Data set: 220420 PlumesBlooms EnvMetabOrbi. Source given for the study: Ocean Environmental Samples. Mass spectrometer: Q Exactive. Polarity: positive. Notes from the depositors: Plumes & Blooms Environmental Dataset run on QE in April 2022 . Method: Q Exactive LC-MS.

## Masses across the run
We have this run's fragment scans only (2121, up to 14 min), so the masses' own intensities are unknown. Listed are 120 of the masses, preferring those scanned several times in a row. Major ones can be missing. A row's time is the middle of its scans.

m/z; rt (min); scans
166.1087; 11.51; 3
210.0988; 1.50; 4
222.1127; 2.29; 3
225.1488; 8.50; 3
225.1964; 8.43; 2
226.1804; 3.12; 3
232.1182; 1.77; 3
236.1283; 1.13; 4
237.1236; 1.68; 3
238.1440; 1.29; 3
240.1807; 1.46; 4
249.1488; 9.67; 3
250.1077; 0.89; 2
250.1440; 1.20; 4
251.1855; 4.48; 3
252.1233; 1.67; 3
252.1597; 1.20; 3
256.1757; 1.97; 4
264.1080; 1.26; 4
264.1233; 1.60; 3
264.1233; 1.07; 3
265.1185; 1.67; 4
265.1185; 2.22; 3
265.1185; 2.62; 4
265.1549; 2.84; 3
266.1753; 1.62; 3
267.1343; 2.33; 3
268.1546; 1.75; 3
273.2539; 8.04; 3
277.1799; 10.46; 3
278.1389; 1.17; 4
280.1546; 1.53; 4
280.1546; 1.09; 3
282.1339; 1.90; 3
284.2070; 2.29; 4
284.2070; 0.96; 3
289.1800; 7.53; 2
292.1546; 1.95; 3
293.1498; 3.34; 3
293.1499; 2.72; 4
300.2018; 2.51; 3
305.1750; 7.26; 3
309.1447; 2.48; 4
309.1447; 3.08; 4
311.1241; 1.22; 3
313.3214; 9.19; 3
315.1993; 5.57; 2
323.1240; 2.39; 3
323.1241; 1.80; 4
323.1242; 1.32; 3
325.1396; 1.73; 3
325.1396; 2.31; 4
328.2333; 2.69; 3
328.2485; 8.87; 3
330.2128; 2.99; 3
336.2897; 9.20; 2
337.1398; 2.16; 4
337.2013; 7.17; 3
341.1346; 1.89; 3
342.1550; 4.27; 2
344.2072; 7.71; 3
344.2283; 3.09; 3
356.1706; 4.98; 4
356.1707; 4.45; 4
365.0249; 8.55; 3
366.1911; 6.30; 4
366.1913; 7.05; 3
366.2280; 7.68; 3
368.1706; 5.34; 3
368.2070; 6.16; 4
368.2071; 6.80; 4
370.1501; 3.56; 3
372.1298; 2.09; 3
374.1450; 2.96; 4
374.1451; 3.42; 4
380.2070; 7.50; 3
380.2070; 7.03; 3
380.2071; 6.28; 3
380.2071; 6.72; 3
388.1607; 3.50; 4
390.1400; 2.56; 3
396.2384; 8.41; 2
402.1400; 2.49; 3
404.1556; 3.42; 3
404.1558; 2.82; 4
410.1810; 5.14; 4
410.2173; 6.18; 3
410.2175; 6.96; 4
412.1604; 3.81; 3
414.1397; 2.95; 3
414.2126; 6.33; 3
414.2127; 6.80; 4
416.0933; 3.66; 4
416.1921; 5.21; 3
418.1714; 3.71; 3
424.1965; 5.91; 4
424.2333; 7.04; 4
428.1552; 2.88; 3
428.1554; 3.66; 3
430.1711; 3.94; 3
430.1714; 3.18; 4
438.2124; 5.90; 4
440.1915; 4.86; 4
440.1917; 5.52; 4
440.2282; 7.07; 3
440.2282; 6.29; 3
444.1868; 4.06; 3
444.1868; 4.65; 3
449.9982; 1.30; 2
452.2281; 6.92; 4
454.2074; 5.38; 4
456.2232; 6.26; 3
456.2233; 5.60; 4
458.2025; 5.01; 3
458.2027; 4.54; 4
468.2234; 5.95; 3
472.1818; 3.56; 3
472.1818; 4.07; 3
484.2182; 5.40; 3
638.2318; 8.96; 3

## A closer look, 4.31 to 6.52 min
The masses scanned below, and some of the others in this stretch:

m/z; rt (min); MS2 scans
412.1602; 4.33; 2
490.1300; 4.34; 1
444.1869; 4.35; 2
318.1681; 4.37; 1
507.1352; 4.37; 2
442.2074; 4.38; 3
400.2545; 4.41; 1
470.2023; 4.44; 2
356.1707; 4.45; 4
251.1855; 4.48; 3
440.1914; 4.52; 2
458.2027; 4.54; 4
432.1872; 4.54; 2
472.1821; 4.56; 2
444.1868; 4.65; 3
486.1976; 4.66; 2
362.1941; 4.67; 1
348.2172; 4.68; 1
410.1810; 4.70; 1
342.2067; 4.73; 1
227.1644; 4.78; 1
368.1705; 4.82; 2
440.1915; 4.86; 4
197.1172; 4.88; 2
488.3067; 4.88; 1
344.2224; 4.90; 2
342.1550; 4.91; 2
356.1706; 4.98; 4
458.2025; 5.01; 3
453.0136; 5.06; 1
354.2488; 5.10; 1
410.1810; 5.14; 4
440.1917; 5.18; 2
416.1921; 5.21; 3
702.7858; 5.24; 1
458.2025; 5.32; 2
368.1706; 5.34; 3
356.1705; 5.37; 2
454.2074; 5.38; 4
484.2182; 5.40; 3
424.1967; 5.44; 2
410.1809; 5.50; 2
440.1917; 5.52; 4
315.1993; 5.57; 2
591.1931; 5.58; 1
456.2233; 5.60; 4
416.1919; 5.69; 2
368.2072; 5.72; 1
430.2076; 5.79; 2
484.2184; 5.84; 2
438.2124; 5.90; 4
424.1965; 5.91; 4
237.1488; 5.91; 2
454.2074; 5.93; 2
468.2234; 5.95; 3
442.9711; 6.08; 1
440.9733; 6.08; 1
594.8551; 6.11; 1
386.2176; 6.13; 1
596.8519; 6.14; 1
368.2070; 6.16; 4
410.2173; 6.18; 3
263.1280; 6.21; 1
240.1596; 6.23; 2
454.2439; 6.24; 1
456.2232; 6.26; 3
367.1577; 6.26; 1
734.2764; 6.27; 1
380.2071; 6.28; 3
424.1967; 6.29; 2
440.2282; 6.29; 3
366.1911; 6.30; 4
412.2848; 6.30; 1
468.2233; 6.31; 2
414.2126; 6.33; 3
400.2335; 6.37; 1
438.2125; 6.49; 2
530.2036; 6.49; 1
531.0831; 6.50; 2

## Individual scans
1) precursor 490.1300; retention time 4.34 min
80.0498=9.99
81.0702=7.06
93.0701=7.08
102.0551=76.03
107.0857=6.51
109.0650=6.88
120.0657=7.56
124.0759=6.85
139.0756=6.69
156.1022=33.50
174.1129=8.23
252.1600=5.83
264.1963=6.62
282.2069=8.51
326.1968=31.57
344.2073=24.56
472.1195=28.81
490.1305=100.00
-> Precursor loses H2O to 472.1195. Low-mass fragments fit 174.1129 C8H16NO3+, 156.1022 C8H14NO2+, 120.0657 C4H10NO3+, 102.0551 C4H8NO2+, 80.0498 C5H6N+. Ranked ion formulas (unconfirmed): C22H29KNO7S+ 0.48. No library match.

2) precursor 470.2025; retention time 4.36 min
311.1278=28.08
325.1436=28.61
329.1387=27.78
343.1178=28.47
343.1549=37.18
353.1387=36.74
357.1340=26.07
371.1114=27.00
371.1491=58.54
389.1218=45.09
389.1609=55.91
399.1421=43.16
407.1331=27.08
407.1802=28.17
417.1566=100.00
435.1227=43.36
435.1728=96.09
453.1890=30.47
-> Composition C22H32NO10+; not identified further. (p = 0.99)

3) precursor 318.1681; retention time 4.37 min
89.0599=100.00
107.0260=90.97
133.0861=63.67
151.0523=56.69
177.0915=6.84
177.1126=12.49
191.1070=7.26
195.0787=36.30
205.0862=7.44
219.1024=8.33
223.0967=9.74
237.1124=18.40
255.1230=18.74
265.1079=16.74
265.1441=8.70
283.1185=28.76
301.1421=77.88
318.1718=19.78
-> Precursor loses NH3 to 301.1421. Fragment formulas: 301.1421 C12H26ClO6+, 107.0260 C4H8ClO+, 89.0599 C4H9O2+. [M+NH4]+ of C12H25ClO6; best candidate, uncertain: OCCOCCOCCOCCOCCOCCCl. (p = 0.56).
Ranked candidates for C12H25ClO6 [M+NH4]+: OCCOCCOCCOCCOCCOCCCl: 0.56; none of these: 0.44

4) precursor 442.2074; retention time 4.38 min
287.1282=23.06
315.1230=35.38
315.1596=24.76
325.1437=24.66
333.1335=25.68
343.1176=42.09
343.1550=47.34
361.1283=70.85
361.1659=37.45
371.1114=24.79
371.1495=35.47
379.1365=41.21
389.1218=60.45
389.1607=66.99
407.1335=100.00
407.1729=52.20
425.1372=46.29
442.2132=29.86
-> Fragments: 389.1607 C21H25O7+, 361.1283 C19H21O7+, 343.1550 C20H23O5+. C21H32NO9+; most likely C21H28O9 as [M+NH4]+. No structure assigned. (p = 0.92)

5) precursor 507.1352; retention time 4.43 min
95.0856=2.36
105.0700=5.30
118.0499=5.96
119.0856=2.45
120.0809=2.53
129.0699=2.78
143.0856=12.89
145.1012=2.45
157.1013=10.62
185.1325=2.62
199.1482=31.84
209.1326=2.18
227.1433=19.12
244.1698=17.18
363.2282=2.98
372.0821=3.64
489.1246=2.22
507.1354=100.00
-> Low-mass fragments fit 157.1013 C12H13+, 143.0856 C11H11+, 129.0699 C10H9+, 118.0499 C4H8NO3+, 105.0700 C8H9+. No formula scored well. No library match.

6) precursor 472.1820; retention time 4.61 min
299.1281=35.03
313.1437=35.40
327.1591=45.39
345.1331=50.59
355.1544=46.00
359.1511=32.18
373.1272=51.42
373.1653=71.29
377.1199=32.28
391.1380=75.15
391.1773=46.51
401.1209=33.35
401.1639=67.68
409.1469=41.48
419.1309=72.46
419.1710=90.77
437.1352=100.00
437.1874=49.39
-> C21H30NO11+; most likely C21H26O11 as [M+NH4]+. No structure assigned.

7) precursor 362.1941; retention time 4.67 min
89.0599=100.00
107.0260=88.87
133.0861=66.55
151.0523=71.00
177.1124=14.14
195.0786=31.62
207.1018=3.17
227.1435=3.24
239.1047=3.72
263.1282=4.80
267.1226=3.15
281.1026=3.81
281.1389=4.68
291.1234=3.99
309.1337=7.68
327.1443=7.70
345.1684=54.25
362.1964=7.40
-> Precursor loses NH3 to 345.1684. [M+NH4]+ of C14H29ClO7; best candidate, uncertain: OCCOCCOCCOCCOCCOCCOCCCl. (p = 0.62).
Ranked candidates for C14H29ClO7 [M+NH4]+: OCCOCCOCCOCCOCCOCCOCCCl: 0.62; none of these: 0.38

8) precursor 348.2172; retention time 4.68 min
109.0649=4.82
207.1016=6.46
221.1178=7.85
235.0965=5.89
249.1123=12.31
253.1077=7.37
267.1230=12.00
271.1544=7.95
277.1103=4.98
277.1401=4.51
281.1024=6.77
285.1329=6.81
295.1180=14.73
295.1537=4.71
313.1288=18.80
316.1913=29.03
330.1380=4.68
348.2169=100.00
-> Precursor loses CH4O to 316.1913. Fragments: 316.1913 C19H26NO3+, 249.1123 C14H17O4+, 221.1178 C13H17O3+. C20H30NO4+; most likely C20H29NO4 as [M+H]+. No structure assigned. (p = 0.72)

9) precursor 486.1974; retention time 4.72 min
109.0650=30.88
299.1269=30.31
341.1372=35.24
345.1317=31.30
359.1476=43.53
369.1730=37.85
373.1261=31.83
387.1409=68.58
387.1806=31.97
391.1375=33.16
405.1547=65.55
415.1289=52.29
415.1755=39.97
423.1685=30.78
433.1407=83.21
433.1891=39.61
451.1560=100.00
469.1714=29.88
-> Precursor loses NH3 to 469.1714. Composition C22H32NO11+; not identified further. This scan alone may not settle the call.

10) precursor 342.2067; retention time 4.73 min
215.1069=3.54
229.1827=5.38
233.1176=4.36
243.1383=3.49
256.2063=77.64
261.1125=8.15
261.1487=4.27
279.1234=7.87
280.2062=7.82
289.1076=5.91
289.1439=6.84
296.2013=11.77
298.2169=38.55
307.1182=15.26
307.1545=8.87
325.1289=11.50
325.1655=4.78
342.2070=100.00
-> Precursor loses CO2 to 298.2169, CH2O2 to 296.2013, C3H2O3 to 256.2063. Assigned ions: 298.2169 C20H28NO+, 256.2063 C18H26N+. Best ion formula, uncertain: C21H28NO3+. (p = 0.84)

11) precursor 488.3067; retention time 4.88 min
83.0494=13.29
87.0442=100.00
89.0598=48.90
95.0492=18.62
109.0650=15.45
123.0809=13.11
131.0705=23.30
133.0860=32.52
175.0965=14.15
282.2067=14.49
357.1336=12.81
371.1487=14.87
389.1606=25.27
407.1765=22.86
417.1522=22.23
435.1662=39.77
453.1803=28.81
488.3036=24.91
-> C21H46NO11+; most likely C21H42O11 as [M+NH4]+. No structure assigned. This scan alone may not settle the call. (p = 0.90).
Ranked candidates: OCCOCCOCCOCCOCCOCCOCCOCCOCCOCC1CO1 as [M+NH4]+: 0.10; COCCOCCOCCOCCOCCOCCOCCOCCOCCC(=O)OC as [M+NH4]+: 0.08; NCOCCOCCOCCOCCOCCOCCOCCOCCOCCOCCO as [M+H]+: 0.05; none of these: 0.77

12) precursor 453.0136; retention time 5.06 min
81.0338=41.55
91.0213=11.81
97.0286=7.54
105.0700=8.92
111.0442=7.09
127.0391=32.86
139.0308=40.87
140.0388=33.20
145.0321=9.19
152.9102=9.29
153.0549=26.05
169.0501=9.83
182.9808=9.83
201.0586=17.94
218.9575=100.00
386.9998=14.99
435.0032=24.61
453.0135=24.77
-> Precursor loses H2O to 435.0032. Low-mass fragments fit 169.0501 C8H9O4+, 153.0549 C8H9O3+, 127.0391 C6H7O3+, 105.0700 C8H9+, 81.0338 C5H5O+. No formula scored well. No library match.

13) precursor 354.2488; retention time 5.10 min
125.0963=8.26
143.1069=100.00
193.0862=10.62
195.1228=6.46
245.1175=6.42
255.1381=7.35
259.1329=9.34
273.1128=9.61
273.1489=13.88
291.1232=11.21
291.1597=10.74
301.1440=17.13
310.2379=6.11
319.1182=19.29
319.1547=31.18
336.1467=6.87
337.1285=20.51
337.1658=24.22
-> C16H36NO7+; most likely C16H32O7 as [M+NH4]+. No structure assigned. Much of the strong signal is not assigned to this ion.

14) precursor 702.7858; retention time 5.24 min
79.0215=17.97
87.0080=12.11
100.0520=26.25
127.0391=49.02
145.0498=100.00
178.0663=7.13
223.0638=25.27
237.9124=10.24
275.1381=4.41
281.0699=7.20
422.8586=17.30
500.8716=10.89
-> Low-mass fragments fit 145.0498 C6H9O4+, 127.0391 C6H7O3+, 87.0080 C3H3O3+. No formula scored well. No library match.

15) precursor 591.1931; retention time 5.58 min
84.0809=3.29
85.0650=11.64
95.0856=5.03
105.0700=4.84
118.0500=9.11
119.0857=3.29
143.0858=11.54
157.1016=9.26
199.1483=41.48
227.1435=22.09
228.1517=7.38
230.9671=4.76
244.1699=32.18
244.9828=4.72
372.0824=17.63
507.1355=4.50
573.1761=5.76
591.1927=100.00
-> Low-mass fragments fit 157.1016 C12H13+, 143.0858 C11H11+, 118.0500 C4H8NO3+, 95.0856 C7H11+, 85.0650 C5H9O+. No formula scored well. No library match.

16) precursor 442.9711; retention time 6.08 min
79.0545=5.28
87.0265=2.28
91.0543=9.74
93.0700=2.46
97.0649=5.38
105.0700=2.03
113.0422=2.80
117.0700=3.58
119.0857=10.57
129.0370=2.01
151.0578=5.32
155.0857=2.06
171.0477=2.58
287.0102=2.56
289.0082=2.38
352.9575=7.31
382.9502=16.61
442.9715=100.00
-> Precursor loses C2H4O2 to 382.9502. Low-mass fragments fit 119.0857 C9H11+, 117.0700 C9H9+, 97.0649 C6H9O+, 91.0543 C7H7+, 79.0545 C6H7+. Possible markers: 91.0543 (benzyl or tropylium). No formula scored well. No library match.

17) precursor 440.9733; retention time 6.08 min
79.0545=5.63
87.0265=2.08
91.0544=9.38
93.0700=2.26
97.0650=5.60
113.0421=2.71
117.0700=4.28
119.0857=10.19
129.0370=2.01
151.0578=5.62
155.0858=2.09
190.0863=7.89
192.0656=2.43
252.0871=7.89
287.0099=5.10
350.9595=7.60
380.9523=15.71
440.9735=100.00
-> Precursor loses C2H4O2 to 380.9523. Low-mass fragments fit 119.0857 C9H11+, 117.0700 C9H9+, 97.0650 C6H9O+, 91.0544 C7H7+, 79.0545 C6H7+. Possible markers: 91.0544 (benzyl or tropylium). No formula scored well. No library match.

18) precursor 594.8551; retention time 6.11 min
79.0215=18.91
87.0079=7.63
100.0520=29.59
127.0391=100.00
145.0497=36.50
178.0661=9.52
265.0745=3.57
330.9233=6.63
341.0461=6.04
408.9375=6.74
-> Low-mass fragments fit 145.0497 C6H9O4+, 127.0391 C6H7O3+, 87.0079 C3H3O3+. No formula scored well. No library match.

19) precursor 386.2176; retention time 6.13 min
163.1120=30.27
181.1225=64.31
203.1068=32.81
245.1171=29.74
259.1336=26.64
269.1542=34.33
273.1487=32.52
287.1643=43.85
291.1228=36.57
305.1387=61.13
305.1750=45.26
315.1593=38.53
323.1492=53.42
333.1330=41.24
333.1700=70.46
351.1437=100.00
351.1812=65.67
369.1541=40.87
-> Precursor loses H2O + NH3 to 351.1812. C19H32NO7+; most likely C19H28O7 as [M+NH4]+. No structure assigned. (p = 0.89)

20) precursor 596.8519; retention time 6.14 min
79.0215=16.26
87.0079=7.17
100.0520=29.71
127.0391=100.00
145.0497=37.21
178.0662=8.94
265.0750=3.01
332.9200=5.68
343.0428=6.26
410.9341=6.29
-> Low-mass fragments fit 145.0497 C6H9O4+, 127.0391 C6H7O3+, 87.0079 C3H3O3+. No formula scored well. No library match.

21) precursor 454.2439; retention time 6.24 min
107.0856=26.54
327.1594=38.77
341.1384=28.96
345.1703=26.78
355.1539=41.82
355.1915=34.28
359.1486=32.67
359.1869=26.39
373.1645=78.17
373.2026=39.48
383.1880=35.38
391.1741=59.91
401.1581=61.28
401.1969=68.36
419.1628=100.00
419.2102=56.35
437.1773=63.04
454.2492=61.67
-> Low-mass fragments fit 107.0856 C8H11+. No formula scored well. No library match.

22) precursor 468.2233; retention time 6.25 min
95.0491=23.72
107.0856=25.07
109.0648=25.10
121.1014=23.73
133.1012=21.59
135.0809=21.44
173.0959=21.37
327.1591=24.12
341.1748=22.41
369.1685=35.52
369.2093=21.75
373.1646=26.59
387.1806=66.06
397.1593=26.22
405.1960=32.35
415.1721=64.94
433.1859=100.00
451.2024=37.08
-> Precursor loses H2O + NH3 to 433.1859. Fragment formulas: 433.1859 C23H29O8+, 387.1806 C22H27O6+, 373.1646 C21H25O6+. C23H34NO9+; most likely C23H30O9 as [M+NH4]+. No structure assigned. (p = 0.90)

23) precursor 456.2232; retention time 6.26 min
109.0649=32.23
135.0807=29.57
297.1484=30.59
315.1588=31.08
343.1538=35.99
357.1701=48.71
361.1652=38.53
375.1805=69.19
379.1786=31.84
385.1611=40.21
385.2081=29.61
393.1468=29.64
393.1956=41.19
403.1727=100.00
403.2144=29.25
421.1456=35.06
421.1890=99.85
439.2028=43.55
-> C22H34NO9+; most likely C22H30O9 as [M+NH4]+. No structure assigned. This scan alone may not settle the call. (p = 0.90)

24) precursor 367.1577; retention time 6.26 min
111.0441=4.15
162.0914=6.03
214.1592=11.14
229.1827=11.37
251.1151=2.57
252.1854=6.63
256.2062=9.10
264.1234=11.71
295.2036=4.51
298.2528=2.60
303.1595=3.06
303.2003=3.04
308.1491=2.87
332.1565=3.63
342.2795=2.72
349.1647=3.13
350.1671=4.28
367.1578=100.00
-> Low-mass fragments fit 111.0441 C6H7O2+. No formula scored well. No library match.

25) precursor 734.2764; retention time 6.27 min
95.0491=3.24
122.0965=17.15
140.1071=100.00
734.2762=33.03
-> Low-mass fragments fit 140.1071 C8H14NO+, 122.0965 C8H12N+. No formula scored well. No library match.

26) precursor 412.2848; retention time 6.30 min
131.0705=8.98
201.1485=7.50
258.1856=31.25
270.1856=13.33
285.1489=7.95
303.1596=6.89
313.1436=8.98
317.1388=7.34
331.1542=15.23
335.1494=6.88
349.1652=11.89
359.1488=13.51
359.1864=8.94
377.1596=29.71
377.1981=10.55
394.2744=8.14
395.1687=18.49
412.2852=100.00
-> Precursor loses H2O to 394.2744. Assigned ions: 394.2744 C26H36NO2+, 270.1856 C18H24NO+, 258.1856 C17H24NO+, 131.0705 C6H11O3+. Best ion formula, uncertain: C26H38NO3+.

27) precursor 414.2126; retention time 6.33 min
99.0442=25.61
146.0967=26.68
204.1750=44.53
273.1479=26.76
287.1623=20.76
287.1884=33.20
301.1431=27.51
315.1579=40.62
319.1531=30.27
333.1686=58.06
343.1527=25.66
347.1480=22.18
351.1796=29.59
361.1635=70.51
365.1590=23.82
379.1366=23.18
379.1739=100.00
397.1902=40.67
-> Composition C20H32NO8+; not identified further. This scan alone may not settle the call.

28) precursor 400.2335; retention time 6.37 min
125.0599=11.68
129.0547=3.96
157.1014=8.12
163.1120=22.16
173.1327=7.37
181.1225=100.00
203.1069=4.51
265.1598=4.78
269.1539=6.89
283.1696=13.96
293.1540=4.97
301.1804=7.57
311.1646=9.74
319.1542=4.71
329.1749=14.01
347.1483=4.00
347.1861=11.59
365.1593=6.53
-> C20H34NO7+; most likely C20H30O7 as [M+NH4]+. No structure assigned. This scan alone may not settle the call. (p = 0.88)

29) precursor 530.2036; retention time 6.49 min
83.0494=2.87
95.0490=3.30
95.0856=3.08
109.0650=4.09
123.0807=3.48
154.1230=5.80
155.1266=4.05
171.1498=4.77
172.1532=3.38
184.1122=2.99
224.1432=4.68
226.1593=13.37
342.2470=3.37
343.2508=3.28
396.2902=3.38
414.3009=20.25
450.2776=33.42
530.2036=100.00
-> Low-mass fragments fit 171.1498 C9H19N2O+, 154.1230 C9H16NO+, 123.0807 C8H11O+, 109.0650 C7H9O+, 95.0490 C6H7O+. No formula scored well. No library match.

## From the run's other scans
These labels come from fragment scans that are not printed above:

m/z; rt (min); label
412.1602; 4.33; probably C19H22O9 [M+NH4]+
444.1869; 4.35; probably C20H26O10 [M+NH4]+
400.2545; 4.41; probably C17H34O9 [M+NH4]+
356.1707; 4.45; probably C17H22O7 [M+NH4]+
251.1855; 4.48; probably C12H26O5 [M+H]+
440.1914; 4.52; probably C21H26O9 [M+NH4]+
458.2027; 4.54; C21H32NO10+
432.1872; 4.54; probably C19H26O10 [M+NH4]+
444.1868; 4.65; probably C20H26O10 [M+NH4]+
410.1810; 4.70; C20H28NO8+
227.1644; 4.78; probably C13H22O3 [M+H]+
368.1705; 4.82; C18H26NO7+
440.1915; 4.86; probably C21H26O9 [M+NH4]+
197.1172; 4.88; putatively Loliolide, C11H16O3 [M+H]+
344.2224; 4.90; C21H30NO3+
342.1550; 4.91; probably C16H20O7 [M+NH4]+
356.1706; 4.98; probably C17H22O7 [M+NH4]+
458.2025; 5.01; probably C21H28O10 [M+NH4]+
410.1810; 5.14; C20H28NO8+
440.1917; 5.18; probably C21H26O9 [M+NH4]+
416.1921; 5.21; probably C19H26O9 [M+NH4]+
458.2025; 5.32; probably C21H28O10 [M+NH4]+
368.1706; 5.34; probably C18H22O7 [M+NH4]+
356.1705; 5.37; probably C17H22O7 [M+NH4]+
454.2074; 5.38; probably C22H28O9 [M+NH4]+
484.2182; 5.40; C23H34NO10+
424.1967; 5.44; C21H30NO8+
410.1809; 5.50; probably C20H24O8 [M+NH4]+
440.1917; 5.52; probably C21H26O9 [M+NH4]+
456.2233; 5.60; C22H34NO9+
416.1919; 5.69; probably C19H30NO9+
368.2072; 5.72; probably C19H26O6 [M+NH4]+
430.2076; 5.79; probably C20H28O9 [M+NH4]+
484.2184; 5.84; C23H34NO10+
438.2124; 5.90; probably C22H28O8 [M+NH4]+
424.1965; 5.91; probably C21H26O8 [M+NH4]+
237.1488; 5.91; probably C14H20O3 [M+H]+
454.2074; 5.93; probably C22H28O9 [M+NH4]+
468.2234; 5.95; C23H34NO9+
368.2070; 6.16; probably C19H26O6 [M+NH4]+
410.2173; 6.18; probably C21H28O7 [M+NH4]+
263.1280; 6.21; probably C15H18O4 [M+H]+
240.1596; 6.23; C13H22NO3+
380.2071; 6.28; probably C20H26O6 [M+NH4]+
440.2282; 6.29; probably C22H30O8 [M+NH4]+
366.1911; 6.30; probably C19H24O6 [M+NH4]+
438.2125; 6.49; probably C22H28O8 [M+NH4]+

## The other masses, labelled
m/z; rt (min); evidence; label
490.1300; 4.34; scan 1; unknown
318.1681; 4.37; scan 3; tentatively OCCOCCOCCOCCOCCOCCCl, C12H25ClO6 [M+NH4]+, usually a lab contaminant
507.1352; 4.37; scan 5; unknown
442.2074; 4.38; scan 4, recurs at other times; probably C21H28O9 [M+NH4]+ (perhaps background, or a peak's tail)
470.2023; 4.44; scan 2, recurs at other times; C22H32NO10+ (perhaps background, or a peak's tail)
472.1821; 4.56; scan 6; probably C21H26O11 [M+NH4]+
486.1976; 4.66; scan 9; probably C22H32NO11+
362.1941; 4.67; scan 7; tentatively OCCOCCOCCOCCOCCOCCOCCCl, C14H29ClO7 [M+NH4]+, usually a lab contaminant
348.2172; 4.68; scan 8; probably C20H29NO4 [M+H]+
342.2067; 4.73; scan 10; tentatively C21H28NO3+
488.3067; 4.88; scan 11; probably C21H42O11 [M+NH4]+
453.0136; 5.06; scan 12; unknown
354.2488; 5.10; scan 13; probably C16H32O7 [M+NH4]+ (the spectrum may be mixed)
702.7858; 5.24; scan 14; unknown
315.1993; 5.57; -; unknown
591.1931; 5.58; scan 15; unknown
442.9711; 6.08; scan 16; unknown
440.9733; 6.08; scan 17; unknown
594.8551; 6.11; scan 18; unknown
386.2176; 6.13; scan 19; probably C19H28O7 [M+NH4]+
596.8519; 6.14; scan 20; unknown
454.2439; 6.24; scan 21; unknown
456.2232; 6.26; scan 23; probably C22H30O9 [M+NH4]+
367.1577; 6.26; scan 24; unknown
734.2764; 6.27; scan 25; unknown
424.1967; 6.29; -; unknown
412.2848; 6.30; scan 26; tentatively C26H38NO3+
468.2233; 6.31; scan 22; probably C23H30O9 [M+NH4]+
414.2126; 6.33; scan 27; probably C20H32NO8+
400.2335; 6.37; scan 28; probably C20H30O7 [M+NH4]+
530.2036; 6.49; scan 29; unknown
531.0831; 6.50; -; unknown